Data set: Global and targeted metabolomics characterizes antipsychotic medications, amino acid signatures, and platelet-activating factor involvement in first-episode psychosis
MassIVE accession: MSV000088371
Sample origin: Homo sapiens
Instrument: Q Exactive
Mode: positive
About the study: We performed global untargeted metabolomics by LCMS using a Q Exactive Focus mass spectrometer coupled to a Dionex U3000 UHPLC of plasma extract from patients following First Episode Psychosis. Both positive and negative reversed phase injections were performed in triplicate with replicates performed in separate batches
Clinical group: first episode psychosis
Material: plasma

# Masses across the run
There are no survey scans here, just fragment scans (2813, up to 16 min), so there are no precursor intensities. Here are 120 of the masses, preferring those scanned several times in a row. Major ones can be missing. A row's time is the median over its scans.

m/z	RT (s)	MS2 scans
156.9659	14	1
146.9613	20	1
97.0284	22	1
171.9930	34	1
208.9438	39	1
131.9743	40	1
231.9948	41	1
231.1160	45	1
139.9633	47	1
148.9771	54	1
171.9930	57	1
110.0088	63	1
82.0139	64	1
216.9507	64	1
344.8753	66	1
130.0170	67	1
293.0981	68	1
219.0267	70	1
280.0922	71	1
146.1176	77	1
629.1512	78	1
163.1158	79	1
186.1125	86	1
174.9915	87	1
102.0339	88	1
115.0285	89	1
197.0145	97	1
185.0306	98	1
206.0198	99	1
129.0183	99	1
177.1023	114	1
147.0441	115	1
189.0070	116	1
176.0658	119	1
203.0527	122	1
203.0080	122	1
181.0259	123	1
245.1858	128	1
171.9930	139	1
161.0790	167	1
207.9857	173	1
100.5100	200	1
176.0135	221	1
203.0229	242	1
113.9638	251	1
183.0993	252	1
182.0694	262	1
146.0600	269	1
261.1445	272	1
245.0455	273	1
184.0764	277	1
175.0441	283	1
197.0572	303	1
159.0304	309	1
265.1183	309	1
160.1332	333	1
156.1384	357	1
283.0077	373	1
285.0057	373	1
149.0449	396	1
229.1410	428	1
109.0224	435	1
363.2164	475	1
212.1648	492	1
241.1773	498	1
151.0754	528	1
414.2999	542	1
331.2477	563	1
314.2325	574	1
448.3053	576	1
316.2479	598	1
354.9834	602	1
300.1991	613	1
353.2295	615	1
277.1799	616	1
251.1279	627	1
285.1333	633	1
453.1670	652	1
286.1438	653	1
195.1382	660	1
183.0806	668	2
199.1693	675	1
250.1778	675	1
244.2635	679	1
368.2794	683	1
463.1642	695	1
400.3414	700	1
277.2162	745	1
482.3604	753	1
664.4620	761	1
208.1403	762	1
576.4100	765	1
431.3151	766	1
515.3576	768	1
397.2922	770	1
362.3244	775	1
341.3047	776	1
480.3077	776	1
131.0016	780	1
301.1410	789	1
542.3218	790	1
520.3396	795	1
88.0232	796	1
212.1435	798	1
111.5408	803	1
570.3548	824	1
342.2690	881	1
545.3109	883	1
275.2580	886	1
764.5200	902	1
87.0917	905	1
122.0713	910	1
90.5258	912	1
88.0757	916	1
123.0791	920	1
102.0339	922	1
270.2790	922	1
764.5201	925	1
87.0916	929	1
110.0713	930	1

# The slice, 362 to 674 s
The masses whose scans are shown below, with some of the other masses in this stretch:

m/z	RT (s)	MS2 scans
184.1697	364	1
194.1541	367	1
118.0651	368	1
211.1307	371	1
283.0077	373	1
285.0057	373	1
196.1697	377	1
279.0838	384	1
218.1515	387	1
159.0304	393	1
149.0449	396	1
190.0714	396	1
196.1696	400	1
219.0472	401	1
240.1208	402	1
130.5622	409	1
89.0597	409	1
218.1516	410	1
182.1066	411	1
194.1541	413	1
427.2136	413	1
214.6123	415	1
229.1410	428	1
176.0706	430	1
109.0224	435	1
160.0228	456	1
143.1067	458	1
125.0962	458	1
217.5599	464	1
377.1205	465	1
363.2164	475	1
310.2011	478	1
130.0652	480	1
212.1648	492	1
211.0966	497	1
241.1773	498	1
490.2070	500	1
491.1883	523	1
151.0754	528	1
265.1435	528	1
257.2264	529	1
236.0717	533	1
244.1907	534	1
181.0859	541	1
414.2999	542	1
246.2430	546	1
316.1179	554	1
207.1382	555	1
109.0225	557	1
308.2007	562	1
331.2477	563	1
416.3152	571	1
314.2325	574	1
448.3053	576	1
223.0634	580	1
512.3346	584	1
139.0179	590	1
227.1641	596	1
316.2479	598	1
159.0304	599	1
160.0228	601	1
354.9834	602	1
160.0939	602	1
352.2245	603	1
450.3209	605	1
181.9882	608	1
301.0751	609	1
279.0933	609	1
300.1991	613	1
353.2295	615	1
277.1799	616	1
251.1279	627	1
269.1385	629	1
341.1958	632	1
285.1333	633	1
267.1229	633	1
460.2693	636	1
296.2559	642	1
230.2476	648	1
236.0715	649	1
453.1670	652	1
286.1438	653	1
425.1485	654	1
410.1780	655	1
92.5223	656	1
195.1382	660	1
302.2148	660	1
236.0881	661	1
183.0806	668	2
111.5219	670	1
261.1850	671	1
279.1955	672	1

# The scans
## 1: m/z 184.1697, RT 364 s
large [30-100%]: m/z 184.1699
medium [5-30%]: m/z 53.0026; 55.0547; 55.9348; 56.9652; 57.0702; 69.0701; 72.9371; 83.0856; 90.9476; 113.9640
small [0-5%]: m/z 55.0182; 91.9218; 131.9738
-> Composition C11H22NO+; not identified further. Estimated probability 0.98.

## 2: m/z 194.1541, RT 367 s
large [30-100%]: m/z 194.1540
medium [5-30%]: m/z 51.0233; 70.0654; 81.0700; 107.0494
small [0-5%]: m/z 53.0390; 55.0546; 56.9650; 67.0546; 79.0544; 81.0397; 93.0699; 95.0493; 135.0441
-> Tentative composition C12H20NO+. Estimated probability 0.75.

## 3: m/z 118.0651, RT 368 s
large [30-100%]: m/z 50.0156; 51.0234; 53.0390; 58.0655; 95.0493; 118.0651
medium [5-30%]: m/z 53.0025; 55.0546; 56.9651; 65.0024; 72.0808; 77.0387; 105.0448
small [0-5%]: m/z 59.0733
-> Composition C8H8N+; not identified further. Estimated probability 0.99.

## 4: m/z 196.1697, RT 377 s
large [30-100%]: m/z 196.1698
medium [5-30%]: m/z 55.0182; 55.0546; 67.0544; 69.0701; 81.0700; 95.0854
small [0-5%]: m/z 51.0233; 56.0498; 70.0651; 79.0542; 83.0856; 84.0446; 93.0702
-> Ion C12H22NO+, likely [M+H]+ of C12H21NO; structure open. Estimated probability 0.74.
Candidates for C12H21NO [M+H]+, with the chance of each:
- 16% 5-[(E)-oct-1-enyl]pyrrolidin-2-one, CCCCCCC=CC1CCC(=O)N1
- 84% other

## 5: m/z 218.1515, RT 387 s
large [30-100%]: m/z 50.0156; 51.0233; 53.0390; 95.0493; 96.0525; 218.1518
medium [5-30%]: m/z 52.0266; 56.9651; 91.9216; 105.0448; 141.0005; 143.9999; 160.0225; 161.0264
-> Composition C12H21NNaO+; not identified further. Another ion of the same compound would help confirm this. Estimated probability 0.97.

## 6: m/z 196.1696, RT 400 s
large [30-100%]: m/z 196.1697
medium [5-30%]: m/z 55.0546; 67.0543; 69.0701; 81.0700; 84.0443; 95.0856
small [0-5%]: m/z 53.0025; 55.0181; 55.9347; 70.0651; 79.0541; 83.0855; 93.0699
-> Peaks explained: 81.0700 C6H9+, 67.0543 C5H7+, 55.0546 C4H7+. Ion C12H22NO+, likely [M+H]+ of C12H21NO; structure open. Estimated probability 0.75.
Candidates for C12H21NO [M+H]+, with the chance of each:
- 16% 5-[(E)-oct-1-enyl]pyrrolidin-2-one, CCCCCCC=CC1CCC(=O)N1
- 84% other

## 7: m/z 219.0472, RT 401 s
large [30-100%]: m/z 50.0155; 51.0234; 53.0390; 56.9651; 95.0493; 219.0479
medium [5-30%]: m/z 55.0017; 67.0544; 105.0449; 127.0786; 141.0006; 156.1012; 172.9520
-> C12H10O2S, seen as [M+H]+; assigned to Diphenylsulfone, O=S(=O)(c1ccccc1)c1ccccc1. Estimated probability 0.92. Class: Benzene and substituted derivatives.
Candidates for C12H10O2S [M+H]+, with the chance of each:
- 92% Diphenylsulfone, O=S(=O)(c1ccccc1)c1ccccc1
- 8% other

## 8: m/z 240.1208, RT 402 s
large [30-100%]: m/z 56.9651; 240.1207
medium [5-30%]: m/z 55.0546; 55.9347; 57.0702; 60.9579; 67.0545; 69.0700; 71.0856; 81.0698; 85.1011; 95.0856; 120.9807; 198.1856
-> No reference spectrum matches. Formula: undetermined. By mass alone: 95.0856 C7H11+, 71.0856 C5H11+, 67.0545 C5H7+, 57.0702 C4H9+, 55.0546 C4H7+.

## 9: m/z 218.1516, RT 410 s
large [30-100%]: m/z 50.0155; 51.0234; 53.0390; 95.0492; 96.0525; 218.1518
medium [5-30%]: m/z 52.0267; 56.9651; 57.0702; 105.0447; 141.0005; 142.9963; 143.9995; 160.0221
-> Composition C12H21NNaO+; not identified further. Another ion of the same compound would help confirm this. Estimated probability 0.94.

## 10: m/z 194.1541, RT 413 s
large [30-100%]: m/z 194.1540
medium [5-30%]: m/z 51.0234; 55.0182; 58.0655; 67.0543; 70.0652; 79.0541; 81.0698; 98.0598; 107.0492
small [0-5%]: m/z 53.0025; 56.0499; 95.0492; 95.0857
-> Tentative composition C12H20NO+. Estimated probability 0.75.

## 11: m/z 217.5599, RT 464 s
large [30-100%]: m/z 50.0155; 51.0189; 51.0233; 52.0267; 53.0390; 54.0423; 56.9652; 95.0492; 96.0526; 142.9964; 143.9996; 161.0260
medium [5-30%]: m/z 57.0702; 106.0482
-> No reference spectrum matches. Formula: undetermined.

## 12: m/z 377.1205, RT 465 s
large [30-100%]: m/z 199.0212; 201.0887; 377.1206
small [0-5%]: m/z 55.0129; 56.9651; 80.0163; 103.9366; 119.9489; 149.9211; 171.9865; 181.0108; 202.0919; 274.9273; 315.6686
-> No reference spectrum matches. Formula candidates: C17H22NaO8+ 0.14. Mass differences fit C6H8O6 to 201.0887.

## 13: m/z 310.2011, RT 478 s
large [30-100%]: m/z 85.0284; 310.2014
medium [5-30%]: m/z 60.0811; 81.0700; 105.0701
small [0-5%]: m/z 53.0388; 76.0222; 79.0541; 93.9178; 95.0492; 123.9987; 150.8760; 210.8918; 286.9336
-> Assigned product ions: 105.0701 C8H9+, 85.0284 C4H5O2+, 81.0700 C6H9+, 60.0811 C3H10N+. A weak lead: CAR 10:3, C17H27NO4, [M+H]+. Estimated probability 0.59.

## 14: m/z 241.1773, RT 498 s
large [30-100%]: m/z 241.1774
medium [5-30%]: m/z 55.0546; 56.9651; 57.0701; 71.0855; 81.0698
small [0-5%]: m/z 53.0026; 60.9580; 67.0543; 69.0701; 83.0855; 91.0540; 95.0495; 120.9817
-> Assigned ions: 81.0698 C6H9+, 71.0855 C5H11+, 69.0701 C5H9+, 67.0543 C5H7+, 57.0701 C4H9+, 55.0546 C4H7+. Tentative composition C12H26NaO3+. Estimated probability 0.56.
Candidates for C12H26O3 [M+Na]+, with the chance of each:
- 32% 8,8-Dimethoxy-2,6-dimethyl-2-octanol, COC(CC(C)CCCC(C)(C)O)OC
- 68% other

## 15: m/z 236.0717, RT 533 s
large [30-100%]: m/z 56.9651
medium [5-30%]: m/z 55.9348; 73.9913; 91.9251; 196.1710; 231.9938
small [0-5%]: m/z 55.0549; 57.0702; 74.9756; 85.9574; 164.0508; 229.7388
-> Reads as calcium adduct ion (CaC12H15NNa+). Estimated probability 0.55.

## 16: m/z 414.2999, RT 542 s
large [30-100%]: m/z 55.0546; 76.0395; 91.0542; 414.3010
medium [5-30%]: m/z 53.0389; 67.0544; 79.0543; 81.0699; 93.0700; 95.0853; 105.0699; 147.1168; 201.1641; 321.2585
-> [M+H-2H2O]+ of C26H43NO5; probably Glycoursodeoxycholic acid, CC(CCC(=O)NCC(=O)O)C1CCC2C3C(O)CC4CC(O)CCC4(C)C3CCC12C or a near isomer. Estimated probability 0.72. Class: Steroids and steroid derivatives.
Candidates, with the chance of each:
- 19% Glycoursodeoxycholic acid, CC(CCC(=O)NCC(=O)O)C1CCC2C3C(O)CC4CC(O)CCC4(C)C3CCC12C as [M+H-2H2O]+
- 11% Glycohyodeoxycholic acid, CC(CCC(=O)NCC(=O)O)C1CCC2C3CC(O)C4CC(O)CCC4(C)C3CCC12C as [M+H-2H2O]+
- 7% CC(CCC(=O)NCC(=O)O)C1CCC2C3CC=C4CC(O)CCC4(C)C3CCC12C as [M+H-H2O]+
- 6% glycodeoxycholic acid, CC(CCC(=O)NCC(=O)O)C1CCC2C3CCC4CC(O)CCC4(C)C3CC(O)C12C as [M+H-2H2O]+
- 57% other

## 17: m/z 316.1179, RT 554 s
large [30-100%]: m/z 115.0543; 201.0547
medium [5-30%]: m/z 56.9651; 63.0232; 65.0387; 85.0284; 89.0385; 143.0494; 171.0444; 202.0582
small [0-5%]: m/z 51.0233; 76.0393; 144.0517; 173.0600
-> Composition C17H18NO5+; not identified further. Estimated probability 0.98.

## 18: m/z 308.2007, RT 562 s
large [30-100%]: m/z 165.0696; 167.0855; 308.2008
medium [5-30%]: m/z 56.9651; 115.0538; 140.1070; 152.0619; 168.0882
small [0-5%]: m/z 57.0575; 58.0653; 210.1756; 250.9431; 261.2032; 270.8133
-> Composition C21H26NO+; not identified further. Estimated probability 1.00. Class: Benzene and substituted derivatives.

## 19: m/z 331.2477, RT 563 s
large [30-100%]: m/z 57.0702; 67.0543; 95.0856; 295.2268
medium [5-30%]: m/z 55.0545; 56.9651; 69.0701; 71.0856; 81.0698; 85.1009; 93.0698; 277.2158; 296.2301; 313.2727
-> Ion C18H35O5+, likely [M+H]+ of C18H34O5; structure open. Estimated probability 0.94.

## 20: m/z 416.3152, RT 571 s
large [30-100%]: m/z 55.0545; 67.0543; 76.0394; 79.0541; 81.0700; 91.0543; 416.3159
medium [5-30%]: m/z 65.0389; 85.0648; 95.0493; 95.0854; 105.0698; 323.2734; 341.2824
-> Fragments: 91.0543 C7H7+, 76.0394 C2H6NO2+, 55.0545 C4H7+. Composition C26H42NO3+; not identified further. Estimated probability 1.00. Class: Steroids and steroid derivatives.

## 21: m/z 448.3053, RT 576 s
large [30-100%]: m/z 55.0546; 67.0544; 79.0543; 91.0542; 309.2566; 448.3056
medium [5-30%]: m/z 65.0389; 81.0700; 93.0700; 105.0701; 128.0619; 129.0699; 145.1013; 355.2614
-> Ion C26H42NO5+, likely [M+H]+ of C26H41NO5; structure open. Estimated probability 0.80.
Candidates for C26H41NO5 [M+H]+, with the chance of each:
- 11% CC(CCC(=O)NCC(=O)O)C1CCC2C3CCC4CC(O)CCC4(C)C3CC(=O)C12C (in silico)
- 89% other

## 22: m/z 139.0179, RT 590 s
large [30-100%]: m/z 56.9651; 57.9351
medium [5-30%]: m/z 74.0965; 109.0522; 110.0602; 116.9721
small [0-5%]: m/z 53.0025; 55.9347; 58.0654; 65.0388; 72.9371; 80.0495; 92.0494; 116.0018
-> Reads as inorganic or metal-containing ion. Estimated probability 0.80.

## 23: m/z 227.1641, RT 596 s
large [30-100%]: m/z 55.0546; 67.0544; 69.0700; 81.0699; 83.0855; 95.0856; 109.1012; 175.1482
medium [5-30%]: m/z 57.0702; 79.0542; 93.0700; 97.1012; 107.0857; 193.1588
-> Assigned product ions: 95.0856 C7H11+, 81.0699 C6H9+, 67.0544 C5H7+, 55.0546 C4H7+. Composition C13H23O3+; not identified further. Estimated probability 1.00.

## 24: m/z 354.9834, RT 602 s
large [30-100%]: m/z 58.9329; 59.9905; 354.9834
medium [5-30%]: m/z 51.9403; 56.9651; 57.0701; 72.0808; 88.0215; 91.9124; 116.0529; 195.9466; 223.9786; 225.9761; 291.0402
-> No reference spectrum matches. Formula: undetermined. By mass alone: 72.0808 C4H10N+, 57.0701 C4H9+.

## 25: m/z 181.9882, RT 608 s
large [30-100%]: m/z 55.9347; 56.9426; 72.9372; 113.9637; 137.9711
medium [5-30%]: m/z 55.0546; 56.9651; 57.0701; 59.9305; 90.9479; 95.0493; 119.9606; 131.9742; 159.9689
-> Reads as inorganic or metal-containing ion. Estimated probability 0.80.

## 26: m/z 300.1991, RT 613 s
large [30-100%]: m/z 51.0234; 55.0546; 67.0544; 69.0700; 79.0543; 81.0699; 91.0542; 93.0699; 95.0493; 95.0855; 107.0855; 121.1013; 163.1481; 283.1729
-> Composition C16H30NO2S+; not identified further. Estimated probability 0.98.

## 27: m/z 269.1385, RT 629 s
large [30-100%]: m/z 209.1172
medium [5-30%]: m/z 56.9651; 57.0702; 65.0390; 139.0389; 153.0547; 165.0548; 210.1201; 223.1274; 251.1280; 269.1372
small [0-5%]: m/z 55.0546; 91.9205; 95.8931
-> Composition C14H21O5+; not identified further. Estimated probability 0.99.

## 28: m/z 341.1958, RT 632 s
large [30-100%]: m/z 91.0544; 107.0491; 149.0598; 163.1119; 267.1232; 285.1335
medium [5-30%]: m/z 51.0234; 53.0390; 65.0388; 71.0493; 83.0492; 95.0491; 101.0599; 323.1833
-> Composition C18H29O6+; not identified further. Estimated probability 1.00.

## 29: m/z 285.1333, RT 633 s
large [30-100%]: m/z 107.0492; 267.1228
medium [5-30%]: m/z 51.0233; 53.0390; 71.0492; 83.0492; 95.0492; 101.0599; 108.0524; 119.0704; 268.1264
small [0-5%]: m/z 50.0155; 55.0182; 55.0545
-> Composition C14H21O6+; not identified further. Estimated probability 1.00.

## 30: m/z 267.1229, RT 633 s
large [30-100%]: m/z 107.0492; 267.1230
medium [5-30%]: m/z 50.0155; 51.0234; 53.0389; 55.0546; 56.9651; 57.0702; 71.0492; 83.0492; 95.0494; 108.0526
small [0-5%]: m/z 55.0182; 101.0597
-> Composition C14H19O5+; not identified further. Estimated probability 0.99.

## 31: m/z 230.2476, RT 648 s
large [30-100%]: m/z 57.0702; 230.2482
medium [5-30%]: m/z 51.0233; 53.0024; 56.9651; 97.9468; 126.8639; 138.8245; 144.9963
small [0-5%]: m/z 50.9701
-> Tentative composition C14H32NO+.

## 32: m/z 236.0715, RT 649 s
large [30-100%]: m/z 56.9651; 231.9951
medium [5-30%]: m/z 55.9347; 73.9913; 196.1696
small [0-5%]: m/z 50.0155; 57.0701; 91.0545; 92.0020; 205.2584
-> Reads as calcium adduct ion (CaC12H15NNa+). Estimated probability 0.55.

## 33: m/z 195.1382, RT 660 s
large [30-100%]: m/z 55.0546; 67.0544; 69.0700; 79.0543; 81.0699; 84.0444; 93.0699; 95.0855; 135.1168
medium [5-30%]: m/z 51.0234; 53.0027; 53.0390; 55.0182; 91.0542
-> Composition C12H19O2+; not identified further. Estimated probability 1.00.

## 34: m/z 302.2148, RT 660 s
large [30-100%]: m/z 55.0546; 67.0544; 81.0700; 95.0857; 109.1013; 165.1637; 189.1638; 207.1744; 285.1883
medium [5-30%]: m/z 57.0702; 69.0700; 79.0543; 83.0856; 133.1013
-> Tentative composition C16H32NO2S+. Estimated probability 0.81.

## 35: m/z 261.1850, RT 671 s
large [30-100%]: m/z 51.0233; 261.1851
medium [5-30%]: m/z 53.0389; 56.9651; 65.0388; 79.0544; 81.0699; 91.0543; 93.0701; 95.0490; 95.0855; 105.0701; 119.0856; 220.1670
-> Fragment formulas: 91.0543 C7H7+, 51.0233 C4H3+. Composition C17H25O2+; not identified further. Estimated probability 0.98.

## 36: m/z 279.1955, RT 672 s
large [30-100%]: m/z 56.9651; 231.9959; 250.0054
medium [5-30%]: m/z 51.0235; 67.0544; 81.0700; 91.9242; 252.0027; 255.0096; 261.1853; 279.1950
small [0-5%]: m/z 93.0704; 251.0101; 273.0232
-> Composition C17H27O3+; not identified further. Another ion of the same compound would help confirm this. Much of the strong signal is not assigned to this ion.

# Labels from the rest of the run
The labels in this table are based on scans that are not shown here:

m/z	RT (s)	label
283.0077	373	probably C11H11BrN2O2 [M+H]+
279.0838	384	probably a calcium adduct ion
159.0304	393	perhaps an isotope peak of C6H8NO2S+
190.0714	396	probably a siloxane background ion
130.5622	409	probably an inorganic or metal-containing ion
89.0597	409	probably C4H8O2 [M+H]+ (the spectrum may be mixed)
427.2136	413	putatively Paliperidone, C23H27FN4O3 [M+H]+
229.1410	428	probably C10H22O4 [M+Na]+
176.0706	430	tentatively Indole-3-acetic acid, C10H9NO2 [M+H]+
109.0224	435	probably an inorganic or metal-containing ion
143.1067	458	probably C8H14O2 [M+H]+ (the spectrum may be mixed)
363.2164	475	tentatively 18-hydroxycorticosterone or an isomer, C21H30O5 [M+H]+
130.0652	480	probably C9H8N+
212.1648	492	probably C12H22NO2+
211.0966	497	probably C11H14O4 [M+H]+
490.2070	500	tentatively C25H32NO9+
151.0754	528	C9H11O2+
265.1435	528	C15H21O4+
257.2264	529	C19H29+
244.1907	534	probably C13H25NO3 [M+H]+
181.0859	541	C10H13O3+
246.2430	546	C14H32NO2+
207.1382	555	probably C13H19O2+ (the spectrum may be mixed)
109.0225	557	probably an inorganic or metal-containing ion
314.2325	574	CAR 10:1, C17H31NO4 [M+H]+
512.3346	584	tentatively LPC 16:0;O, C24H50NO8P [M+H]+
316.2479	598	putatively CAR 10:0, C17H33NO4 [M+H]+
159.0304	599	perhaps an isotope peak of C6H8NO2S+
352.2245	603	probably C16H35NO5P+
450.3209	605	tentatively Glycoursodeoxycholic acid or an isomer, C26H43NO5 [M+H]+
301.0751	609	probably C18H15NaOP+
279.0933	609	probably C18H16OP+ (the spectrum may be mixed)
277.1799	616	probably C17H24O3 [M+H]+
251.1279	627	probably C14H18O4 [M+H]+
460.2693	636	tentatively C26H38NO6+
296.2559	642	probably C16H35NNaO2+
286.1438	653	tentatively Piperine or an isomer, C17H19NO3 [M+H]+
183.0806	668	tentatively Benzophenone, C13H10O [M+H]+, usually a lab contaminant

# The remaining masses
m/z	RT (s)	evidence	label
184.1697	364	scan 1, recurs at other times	C11H22NO+ (perhaps background, or a peak's tail)
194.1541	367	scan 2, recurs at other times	tentatively C12H20NO+ (perhaps background, or a peak's tail)
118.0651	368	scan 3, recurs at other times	C8H8N+ (perhaps background, or a peak's tail)
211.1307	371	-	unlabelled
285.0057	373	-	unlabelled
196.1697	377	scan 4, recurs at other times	probably C12H21NO [M+H]+ (perhaps background, or a peak's tail)
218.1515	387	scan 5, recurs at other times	probably C12H21NNaO+ (perhaps background, or a peak's tail)
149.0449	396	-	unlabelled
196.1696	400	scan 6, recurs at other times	probably C12H21NO [M+H]+ (perhaps background, or a peak's tail)
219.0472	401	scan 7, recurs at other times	Diphenylsulfone, C12H10O2S [M+H]+, usually a lab contaminant (perhaps background, or a peak's tail)
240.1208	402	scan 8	unlabelled
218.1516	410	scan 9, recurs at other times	probably C12H21NNaO+ (perhaps background, or a peak's tail)
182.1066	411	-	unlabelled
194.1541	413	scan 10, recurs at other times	tentatively C12H20NO+ (perhaps background, or a peak's tail)
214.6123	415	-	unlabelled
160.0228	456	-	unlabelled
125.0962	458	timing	probably [M+H-H2O]+ of the molecule that gives 143.1067 (C8H14O2)
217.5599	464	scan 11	unlabelled
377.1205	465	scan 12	unlabelled
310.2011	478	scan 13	tentatively CAR 10:3, C17H27NO4 [M+H]+
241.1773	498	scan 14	tentatively C12H26NaO3+
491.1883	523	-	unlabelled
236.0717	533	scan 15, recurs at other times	probably a calcium adduct ion (perhaps background, or a peak's tail)
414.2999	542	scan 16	likely Glycoursodeoxycholic acid or an isomer, C26H43NO5 [M+H-2H2O]+
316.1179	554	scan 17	C17H18NO5+
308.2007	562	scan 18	C21H26NO+
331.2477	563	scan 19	probably C18H34O5 [M+H]+
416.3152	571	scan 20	C26H42NO3+
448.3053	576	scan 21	probably C26H41NO5 [M+H]+
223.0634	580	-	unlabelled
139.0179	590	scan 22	probably an inorganic or metal-containing ion
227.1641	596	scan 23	C13H23O3+
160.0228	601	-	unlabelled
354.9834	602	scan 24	unlabelled
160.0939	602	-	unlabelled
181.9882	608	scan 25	probably an inorganic or metal-containing ion
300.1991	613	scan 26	C16H30NO2S+
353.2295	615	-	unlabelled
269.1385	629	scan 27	C14H21O5+
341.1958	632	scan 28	C18H29O6+
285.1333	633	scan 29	C14H21O6+
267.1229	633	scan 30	C14H19O5+
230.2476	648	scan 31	tentatively C14H32NO+
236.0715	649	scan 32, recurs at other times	probably a calcium adduct ion (perhaps background, or a peak's tail)
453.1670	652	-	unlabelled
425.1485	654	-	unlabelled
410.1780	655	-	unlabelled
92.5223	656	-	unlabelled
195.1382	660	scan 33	C12H19O2+
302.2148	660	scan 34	tentatively C16H32NO2S+
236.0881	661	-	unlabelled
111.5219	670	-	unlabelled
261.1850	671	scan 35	C17H25O2+
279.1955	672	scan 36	probably C17H27O3+ (the spectrum may be mixed)

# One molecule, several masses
- At 458 s, 2 masses probably come from one molecule, C8H14O2: 143.1067 [M+H]+ and 125.0962 [M+H-H2O]+.